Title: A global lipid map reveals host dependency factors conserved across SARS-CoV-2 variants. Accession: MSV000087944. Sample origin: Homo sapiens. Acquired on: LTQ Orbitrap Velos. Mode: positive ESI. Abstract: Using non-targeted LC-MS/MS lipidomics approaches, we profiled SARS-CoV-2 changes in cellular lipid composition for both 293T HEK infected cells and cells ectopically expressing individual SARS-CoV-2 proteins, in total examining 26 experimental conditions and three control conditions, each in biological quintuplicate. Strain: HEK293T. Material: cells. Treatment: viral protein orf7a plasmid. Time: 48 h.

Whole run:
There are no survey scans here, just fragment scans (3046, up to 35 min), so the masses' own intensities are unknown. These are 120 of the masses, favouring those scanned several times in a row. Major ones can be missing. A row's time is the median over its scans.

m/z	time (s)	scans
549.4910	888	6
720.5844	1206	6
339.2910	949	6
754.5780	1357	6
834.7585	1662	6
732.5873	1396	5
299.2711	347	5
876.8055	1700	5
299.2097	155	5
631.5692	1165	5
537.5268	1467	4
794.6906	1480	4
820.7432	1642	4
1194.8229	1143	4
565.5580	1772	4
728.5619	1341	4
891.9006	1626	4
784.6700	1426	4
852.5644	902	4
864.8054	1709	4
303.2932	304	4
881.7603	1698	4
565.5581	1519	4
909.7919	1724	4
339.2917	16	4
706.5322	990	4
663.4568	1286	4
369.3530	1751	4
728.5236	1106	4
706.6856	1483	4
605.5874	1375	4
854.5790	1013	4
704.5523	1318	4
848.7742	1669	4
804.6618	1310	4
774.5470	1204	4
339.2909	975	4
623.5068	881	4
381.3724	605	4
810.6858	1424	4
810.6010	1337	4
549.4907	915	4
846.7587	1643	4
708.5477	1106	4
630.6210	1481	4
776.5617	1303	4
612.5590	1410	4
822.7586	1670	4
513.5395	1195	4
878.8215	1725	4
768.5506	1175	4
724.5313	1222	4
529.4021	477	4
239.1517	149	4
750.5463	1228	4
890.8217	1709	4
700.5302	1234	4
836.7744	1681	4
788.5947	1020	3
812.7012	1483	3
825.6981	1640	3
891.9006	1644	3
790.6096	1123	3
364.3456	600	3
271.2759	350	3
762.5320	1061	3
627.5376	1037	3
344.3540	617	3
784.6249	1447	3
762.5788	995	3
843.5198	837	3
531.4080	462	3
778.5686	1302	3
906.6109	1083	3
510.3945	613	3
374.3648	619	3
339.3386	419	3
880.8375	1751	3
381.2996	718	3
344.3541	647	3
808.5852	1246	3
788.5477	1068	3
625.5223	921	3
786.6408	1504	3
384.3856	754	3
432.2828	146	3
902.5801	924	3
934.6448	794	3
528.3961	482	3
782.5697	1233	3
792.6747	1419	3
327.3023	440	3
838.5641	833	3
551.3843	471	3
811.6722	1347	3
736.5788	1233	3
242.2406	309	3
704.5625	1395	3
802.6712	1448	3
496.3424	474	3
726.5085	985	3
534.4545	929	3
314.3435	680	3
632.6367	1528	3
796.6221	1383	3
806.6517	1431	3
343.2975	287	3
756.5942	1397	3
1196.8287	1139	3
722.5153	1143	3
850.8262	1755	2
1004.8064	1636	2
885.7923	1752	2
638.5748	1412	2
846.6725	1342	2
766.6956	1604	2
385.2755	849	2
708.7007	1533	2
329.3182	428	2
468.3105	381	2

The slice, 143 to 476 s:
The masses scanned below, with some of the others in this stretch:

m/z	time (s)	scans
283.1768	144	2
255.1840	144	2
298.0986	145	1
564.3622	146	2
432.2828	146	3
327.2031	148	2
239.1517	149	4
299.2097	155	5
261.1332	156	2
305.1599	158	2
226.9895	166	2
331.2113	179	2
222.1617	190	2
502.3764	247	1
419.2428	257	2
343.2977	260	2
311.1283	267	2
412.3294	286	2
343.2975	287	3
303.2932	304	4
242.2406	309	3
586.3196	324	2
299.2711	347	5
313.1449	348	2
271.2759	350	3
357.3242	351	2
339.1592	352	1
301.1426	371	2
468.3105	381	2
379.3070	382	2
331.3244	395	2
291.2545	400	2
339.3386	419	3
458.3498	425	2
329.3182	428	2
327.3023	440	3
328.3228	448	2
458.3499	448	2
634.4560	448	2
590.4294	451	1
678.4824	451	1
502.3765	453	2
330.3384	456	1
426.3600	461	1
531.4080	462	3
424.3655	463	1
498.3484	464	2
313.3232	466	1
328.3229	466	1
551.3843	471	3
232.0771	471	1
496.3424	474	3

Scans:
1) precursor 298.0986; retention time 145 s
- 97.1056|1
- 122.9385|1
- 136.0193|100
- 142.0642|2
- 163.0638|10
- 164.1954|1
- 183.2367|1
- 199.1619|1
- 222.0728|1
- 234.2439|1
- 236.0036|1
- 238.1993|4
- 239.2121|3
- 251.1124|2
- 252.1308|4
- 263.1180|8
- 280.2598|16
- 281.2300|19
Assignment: Ranked ion formulas (unconfirmed): C19H12N3O+ 0.09.

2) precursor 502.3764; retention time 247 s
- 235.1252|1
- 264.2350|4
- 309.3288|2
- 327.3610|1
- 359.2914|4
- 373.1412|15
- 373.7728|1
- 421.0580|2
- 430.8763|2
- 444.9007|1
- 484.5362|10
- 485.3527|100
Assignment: No annotation.

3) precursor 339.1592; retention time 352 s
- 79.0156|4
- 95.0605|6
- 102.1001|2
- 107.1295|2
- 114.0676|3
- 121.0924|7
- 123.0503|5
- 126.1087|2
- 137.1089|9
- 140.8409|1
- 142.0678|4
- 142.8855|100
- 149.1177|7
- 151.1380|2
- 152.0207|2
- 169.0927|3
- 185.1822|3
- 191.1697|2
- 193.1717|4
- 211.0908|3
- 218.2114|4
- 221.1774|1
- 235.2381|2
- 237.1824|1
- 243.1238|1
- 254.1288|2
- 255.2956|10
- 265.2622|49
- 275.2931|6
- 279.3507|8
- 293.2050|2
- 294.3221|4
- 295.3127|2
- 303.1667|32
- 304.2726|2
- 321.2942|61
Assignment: By mass alone: 149.1177 C7H17O3+, 95.0605 C5H7N2+.

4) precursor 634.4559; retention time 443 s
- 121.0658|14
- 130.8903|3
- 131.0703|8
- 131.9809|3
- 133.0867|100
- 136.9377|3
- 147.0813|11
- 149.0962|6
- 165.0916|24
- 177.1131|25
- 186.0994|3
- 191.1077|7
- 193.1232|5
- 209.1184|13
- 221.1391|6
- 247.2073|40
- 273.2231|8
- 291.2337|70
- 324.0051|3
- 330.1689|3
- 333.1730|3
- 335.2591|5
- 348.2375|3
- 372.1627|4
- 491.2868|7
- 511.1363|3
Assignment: Nonoxynol-9, CCCCCCCCCc1ccc(OCCOCCOCCOCCOCCOCCOCCOCCOCCO)cc1 or a close isomer (C33H60O10, [M+NH4]+). Confidence 0.99.
Chance of each structure for C33H60O10 [M+NH4]+: Nonoxynol-9, CCCCCCCCCc1ccc(OCCOCCOCCOCCOCCOCCOCCOCCOCCO)cc1 (0.38); CCC(C)CC(C)(CC)c1ccc(OCCOCCOCCOCCOCCOCCOCCOCCOCCO)cc1 (0.06); CCC(C)CCC(CC)c1ccc(OCCOCCOCCOCCOCCOCCOCCOCCOCCO)cc1 (0.05); CCCCCCC(C)(C)c1ccc(OCCOCCOCCOCCOCCOCCOCCOCCOCCO)cc1 (0.04); not listed (0.47)
Peak formulas, by exact mass: 491.2868 = C24H43O10+ (C9H21N lost); 335.2591 = C21H35O3+; 291.2337 = C19H31O2+; 273.2231 = C19H29O+; 247.2073 = C17H27O+; 221.1391 = C10H21O5+; 209.1184 = C12H17O3+; 193.1232 = C12H17O2+; 191.1077 = C12H15O2+; 177.1131 = C8H17O4+; 165.0916 = C10H13O2+; 149.0962 = C10H13O+; 147.0813 = C10H11O+; 133.0867 = C6H13O3+; 131.0703 = C6H11O3+; 121.0658 = C8H9O+

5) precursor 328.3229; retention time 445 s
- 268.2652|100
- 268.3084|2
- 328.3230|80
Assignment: Ion formula C20H42NO2+; adduct and structure open. Confidence 0.99.
Peak formulas, by exact mass: 328.3230 = C20H42NO2+ precursor; 268.2652 = C17H34NO+ (C3H8O lost)

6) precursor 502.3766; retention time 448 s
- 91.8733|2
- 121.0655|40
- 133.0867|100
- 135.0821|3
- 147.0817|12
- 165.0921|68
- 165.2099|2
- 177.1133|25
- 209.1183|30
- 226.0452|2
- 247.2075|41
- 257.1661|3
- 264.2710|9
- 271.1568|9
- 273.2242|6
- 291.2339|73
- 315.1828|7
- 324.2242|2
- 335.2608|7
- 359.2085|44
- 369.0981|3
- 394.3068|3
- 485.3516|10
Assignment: [M+NH4]+ of C27H48O7; a weak lead is CCCCCCCCCc1ccc(OCCOCCOCCOCCOCCOCCO)cc1 or something close to it. Confidence 0.52.
Chance of each structure for C27H48O7 [M+NH4]+: CCCCCCCCCc1ccc(OCCOCCOCCOCCOCCOCCO)cc1 (0.37); CCCCCCC(C)(C)c1ccc(OCCOCCOCCOCCOCCOCCO)cc1 (0.29); CCC(C)CCC(CC)c1ccc(OCCOCCOCCOCCOCCOCCO)cc1 (0.04); not listed (0.30)
Peak formulas, by exact mass: 485.3516 = C27H49O7+ (NH3 lost); 359.2085 = C18H31O7+ (C9H21N lost); 315.1828 = C16H27O6+ (C11H25NO lost); 264.2710 = C18H34N+; 247.2075 = C17H27O+; 209.1183 = C12H17O3+; 165.0921 = C10H13O2+; 147.0817 = C10H11O+; 121.0655 = C8H9O+

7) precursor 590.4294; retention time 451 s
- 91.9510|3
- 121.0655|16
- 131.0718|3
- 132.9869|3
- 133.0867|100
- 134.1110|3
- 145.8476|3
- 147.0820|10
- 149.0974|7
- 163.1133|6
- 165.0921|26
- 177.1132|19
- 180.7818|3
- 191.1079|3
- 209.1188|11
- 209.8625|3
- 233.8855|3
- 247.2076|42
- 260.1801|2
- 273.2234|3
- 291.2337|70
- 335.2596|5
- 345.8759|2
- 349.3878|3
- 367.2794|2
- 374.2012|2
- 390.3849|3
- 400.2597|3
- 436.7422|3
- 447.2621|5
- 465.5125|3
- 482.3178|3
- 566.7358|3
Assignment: [M+NH4]+ of C31H56O9; a weak lead is CCCCCCCCCc1ccc(OCCOCCOCCOCCOCCOCCOCCOCCO)cc1 or something close to it. Confidence 0.52.
Chance of each structure for C31H56O9 [M+NH4]+: CCCCCCCCCc1ccc(OCCOCCOCCOCCOCCOCCOCCOCCO)cc1 (0.29); CCC(C)CCC(CC)c1ccc(OCCOCCOCCOCCOCCOCCOCCOCCO)cc1 (0.04); CCCCCCC(C)(C)c1ccc(OCCOCCOCCOCCOCCOCCOCCOCCO)cc1 (0.04); CCCCC(CCCC)c1ccc(OCCOCCOCCOCCOCCOCCOCCOCCO)cc1 (0.03); not listed (0.60)
Peak formulas, by exact mass: 447.2621 = C22H39O9+ (C9H21N lost); 291.2337 = C19H31O2+; 247.2076 = C17H27O+; 209.1188 = C12H17O3+; 165.0921 = C10H13O2+; 163.1133 = C11H15O+; 149.0974 = C10H13O+; 147.0820 = C10H11O+; 121.0655 = C8H9O+

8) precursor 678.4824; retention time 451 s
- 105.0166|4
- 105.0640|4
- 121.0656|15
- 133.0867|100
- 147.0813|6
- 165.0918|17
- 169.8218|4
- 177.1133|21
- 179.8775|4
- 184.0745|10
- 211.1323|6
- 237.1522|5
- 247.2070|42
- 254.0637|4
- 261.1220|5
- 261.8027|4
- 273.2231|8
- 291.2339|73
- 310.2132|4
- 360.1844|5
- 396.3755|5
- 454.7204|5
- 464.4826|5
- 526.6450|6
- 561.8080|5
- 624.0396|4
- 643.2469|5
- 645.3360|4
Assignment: [M+NH4]+ of C35H64O11; a weak lead is CCCCCCCCCc1ccc(OCCOCCOCCOCCOCCOCCOCCOCCOCCOCCO)cc1 or something close to it. Confidence 0.52. Class: Phenol ethers.
Chance of each structure for C35H64O11 [M+NH4]+: CCCCCCCCCc1ccc(OCCOCCOCCOCCOCCOCCOCCOCCOCCOCCO)cc1 (0.34); CC(C)CC(C)CC(C)c1ccc(OCCOCCOCCOCCOCCOCCOCCOCCOCCOCCO)cc1 (0.06); CCC(C)CCC(CC)c1ccc(OCCOCCOCCOCCOCCOCCOCCOCCOCCOCCO)cc1 (0.06); CCCCCCC(C)(C)c1ccc(OCCOCCOCCOCCOCCOCCOCCOCCOCCOCCO)cc1 (0.04); CC(C)CCCCCCc1ccc(OCCOCCOCCOCCOCCOCCOCCOCCOCCOCCO)cc1 (0.03); not listed (0.47)
Peak formulas, by exact mass: 291.2339 = C19H31O2+; 273.2231 = C19H29O+; 247.2070 = C17H27O+; 177.1133 = C8H17O4+; 165.0918 = C10H13O2+; 147.0813 = C10H11O+; 133.0867 = C6H13O3+; 121.0656 = C8H9O+

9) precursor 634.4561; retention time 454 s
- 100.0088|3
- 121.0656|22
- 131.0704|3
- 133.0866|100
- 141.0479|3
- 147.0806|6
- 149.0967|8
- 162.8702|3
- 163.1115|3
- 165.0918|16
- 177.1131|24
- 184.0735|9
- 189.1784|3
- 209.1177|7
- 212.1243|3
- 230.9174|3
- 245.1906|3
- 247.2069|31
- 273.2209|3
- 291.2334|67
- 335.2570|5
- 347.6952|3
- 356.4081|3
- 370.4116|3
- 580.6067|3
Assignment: Nonoxynol-9, CCCCCCCCCc1ccc(OCCOCCOCCOCCOCCOCCOCCOCCOCCO)cc1 or a close isomer (C33H60O10, [M+NH4]+). Confidence 0.99. Class: Phenol ethers.
Chance of each structure for C33H60O10 [M+NH4]+: Nonoxynol-9, CCCCCCCCCc1ccc(OCCOCCOCCOCCOCCOCCOCCOCCOCCO)cc1 (0.37); CCC(C)CC(C)(CC)c1ccc(OCCOCCOCCOCCOCCOCCOCCOCCOCCO)cc1 (0.06); CCC(C)CCC(CC)c1ccc(OCCOCCOCCOCCOCCOCCOCCOCCOCCO)cc1 (0.05); CCCCCCC(C)(C)c1ccc(OCCOCCOCCOCCOCCOCCOCCOCCOCCO)cc1 (0.04); not listed (0.48)
Peak formulas, by exact mass: 291.2334 = C19H31O2+; 247.2069 = C17H27O+; 209.1177 = C12H17O3+; 177.1131 = C8H17O4+; 165.0918 = C10H13O2+; 149.0967 = C10H13O+; 147.0806 = C10H11O+; 133.0866 = C6H13O3+; 121.0656 = C8H9O+

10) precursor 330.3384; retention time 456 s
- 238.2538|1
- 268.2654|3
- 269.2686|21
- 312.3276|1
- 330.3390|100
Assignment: Ion formula C20H44NO2+; adduct and structure open. A better scan would help confirm this.

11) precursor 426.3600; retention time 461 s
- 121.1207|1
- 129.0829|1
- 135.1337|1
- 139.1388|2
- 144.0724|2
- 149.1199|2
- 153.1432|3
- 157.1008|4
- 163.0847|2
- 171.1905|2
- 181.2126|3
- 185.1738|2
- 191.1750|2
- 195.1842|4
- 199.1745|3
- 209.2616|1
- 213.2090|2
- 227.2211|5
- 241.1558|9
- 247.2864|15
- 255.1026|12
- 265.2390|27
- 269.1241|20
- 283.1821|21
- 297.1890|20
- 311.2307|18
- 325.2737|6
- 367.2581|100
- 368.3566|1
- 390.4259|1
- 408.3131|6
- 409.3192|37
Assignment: Ion formula probably C25H48NO4+. A better scan would help confirm this. Some main peaks are unassigned, so the spectrum may be mixed.

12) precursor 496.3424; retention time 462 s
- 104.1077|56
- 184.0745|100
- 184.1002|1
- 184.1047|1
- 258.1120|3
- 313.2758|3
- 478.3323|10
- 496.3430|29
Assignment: Level 3: LPC 16:0 | C24H50NO7P | [M+H]+. The spectrum gives chain length, not branching or attachment site.
Peak formulas, by exact mass: 496.3430 = C24H51NO7P+ precursor; 478.3323 = C24H49NO6P+ (H2O lost); 184.0745 = C5H15NO4P+; 104.1077 = C5H14NO+

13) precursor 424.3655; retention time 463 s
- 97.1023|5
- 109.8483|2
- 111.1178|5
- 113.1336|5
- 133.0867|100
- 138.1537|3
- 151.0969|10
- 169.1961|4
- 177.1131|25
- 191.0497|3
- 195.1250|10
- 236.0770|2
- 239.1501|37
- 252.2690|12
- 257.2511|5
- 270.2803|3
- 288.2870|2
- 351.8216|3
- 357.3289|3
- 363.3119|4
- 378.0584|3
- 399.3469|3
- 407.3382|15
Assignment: Likely Laureth-5, CCCCCCCCCCCCOCCOCCOCCOCCOCCO or a close isomer (C22H46O6, [M+NH4]+). Confidence 0.76.
Peak formulas, by exact mass: 407.3382 = C22H47O6+ (NH3 lost); 363.3119 = C20H43O5+ (C2H7NO lost); 239.1501 = C10H23O6+ (C12H27N lost); 169.1961 = C12H25+; 151.0969 = C6H15O4+; 113.1336 = C8H17+; 111.1178 = C8H15+; 97.1023 = C7H13+

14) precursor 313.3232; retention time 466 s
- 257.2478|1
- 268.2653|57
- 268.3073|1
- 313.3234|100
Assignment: Ion C19H41N2O+, likely [M+H]+ of C19H40N2O; structure open. Confidence 0.89.
Chance of each structure for C19H40N2O [M+H]+: N-[3-(dimethylamino)propyl]tetradecanamide, CCCCCCCCCCCCCC(=O)NCCCN(C)C (0.43); N-[3-(dimethylamino)propyl]-2-hexyloctanamide, CCCCCCC(CCCCCC)C(=O)NCCCN(C)C (0.07); N-[2-(dimethylamino)ethyl]-N-methyltetradecanamide, CCCCCCCCCCCCCC(=O)N(C)CCN(C)C (0.05); N-[2-(dimethylamino)ethyl]pentadecanamide, CCCCCCCCCCCCCCC(=O)NCCN(C)C (0.04); not listed (0.41)
Peak formulas, by exact mass: 313.3234 = C19H41N2O+ precursor; 268.2653 = C17H34NO+ (C2H7N lost)

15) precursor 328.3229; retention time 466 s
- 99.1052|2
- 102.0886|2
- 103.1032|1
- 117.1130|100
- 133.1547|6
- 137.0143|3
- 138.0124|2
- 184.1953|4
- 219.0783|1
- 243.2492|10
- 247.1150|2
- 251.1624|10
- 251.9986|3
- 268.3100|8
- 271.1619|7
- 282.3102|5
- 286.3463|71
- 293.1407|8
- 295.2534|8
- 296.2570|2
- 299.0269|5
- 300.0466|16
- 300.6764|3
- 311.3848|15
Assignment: Ion formula probably C20H42NO2+. Some main peaks are unassigned, so the spectrum may be mixed.

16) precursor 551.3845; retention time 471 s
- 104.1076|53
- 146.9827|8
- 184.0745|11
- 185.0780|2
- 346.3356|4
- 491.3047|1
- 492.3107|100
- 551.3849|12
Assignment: Ion formula probably C32H52N2NaO4+. This ion alone may not settle the call. Confidence 0.76.
Peak formulas, by exact mass: 551.3849 = C32H52N2NaO4+ precursor; 492.3107 = C29H43NNaO4+ (C3H9N lost); 104.1076 = C5H14NO+

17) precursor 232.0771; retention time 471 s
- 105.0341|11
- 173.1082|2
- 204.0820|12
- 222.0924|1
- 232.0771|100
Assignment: Likely 2-Cyano-3,3-diphenylacrylic acid, N#CC(C(=O)O)=C(c1ccccc1)c1ccccc1 (C16H11NO2, [M+H-H2O]+). Confidence 0.78.
Chance of each structure for C16H11NO2 [M+H-H2O]+: 2-Cyano-3,3-diphenylacrylic acid, N#CC(C(=O)O)=C(c1ccccc1)c1ccccc1 (0.78); not listed (0.22)
Peak formulas, by exact mass: 232.0771 = C16H10NO+ precursor; 204.0820 = C15H10N+ (CO lost); 105.0341 = C7H5O+ (C9H5N lost)

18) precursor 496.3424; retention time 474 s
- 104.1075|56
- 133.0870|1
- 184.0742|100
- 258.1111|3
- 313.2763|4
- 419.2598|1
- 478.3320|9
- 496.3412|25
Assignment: Fragments are those of a lysophosphatidylcholine. Mass fits LPC 16:0, C24H50NO7P, as [M+H]+.
Peak formulas, by exact mass: 496.3412 = C24H51NO7P+ precursor; 478.3320 = C24H49NO6P+ (H2O lost); 184.0742 = C5H15NO4P+; 104.1075 = C5H14NO+

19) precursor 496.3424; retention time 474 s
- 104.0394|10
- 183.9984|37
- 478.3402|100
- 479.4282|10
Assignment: Ion formula probably C24H51NO7P+. Possibly formed in the source. Some main peaks are unassigned, so the spectrum may be mixed.

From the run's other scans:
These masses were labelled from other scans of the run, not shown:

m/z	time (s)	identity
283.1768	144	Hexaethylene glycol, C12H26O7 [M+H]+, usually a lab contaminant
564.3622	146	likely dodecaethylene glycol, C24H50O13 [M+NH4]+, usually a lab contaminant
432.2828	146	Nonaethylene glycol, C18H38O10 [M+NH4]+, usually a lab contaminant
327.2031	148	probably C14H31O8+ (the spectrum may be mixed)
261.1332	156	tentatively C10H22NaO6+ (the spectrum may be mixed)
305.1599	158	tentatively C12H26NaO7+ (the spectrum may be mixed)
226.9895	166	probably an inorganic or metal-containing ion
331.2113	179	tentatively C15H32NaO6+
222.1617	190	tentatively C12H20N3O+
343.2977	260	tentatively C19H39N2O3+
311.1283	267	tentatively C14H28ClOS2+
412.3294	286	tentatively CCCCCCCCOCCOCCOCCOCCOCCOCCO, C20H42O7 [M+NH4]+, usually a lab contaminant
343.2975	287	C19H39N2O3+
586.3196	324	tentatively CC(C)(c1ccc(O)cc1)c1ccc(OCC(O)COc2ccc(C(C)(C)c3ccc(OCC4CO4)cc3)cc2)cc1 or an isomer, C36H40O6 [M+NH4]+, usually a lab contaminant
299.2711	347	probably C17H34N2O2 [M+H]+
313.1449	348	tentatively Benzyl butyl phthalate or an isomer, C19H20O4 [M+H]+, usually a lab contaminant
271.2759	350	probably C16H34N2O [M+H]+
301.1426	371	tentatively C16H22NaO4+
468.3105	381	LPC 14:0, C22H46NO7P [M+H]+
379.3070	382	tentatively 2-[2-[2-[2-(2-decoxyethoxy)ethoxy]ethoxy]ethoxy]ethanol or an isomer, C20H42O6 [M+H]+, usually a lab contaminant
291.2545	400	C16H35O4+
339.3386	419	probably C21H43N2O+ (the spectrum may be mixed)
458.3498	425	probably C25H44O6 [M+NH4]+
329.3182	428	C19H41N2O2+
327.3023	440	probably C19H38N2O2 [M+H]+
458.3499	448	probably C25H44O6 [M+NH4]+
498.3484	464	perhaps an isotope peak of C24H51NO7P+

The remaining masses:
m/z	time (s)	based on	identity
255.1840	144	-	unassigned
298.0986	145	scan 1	unassigned
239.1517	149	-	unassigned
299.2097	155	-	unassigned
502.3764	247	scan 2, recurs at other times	unassigned (perhaps background, or a peak's tail)
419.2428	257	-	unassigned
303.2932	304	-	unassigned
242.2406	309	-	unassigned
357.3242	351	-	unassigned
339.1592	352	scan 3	unassigned
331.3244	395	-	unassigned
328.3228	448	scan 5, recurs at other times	C20H42NO2+ (perhaps background, or a peak's tail)
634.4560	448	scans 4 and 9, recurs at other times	Nonoxynol-9 or an isomer, C33H60O10 [M+NH4]+, usually a lab contaminant (perhaps background, or a peak's tail)
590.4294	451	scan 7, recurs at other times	tentatively CCCCCCCCCc1ccc(OCCOCCOCCOCCOCCOCCOCCOCCO)cc1 or an isomer, C31H56O9 [M+NH4]+, usually a lab contaminant (perhaps background, or a peak's tail)
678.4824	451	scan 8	tentatively CCCCCCCCCc1ccc(OCCOCCOCCOCCOCCOCCOCCOCCOCCOCCO)cc1 or an isomer, C35H64O11 [M+NH4]+, usually a lab contaminant
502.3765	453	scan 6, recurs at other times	tentatively CCCCCCCCCc1ccc(OCCOCCOCCOCCOCCOCCO)cc1 or an isomer, C27H48O7 [M+NH4]+, usually a lab contaminant (perhaps background, or a peak's tail)
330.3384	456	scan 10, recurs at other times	probably C20H44NO2+ (perhaps background, or a peak's tail)
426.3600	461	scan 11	tentatively C25H48NO4+ (the spectrum may be mixed)
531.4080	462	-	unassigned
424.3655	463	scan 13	likely Laureth-5 or an isomer, C22H46O6 [M+NH4]+, usually a lab contaminant
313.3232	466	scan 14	probably C19H40N2O [M+H]+
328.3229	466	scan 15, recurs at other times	tentatively C20H42NO2+ (the spectrum may be mixed) (perhaps background, or a peak's tail)
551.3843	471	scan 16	tentatively C32H52N2NaO4+
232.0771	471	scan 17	likely 2-Cyano-3,3-diphenylacrylic acid, C16H11NO2 [M+H-H2O]+
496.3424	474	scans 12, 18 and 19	LPC 16:0, C24H50NO7P [M+H]+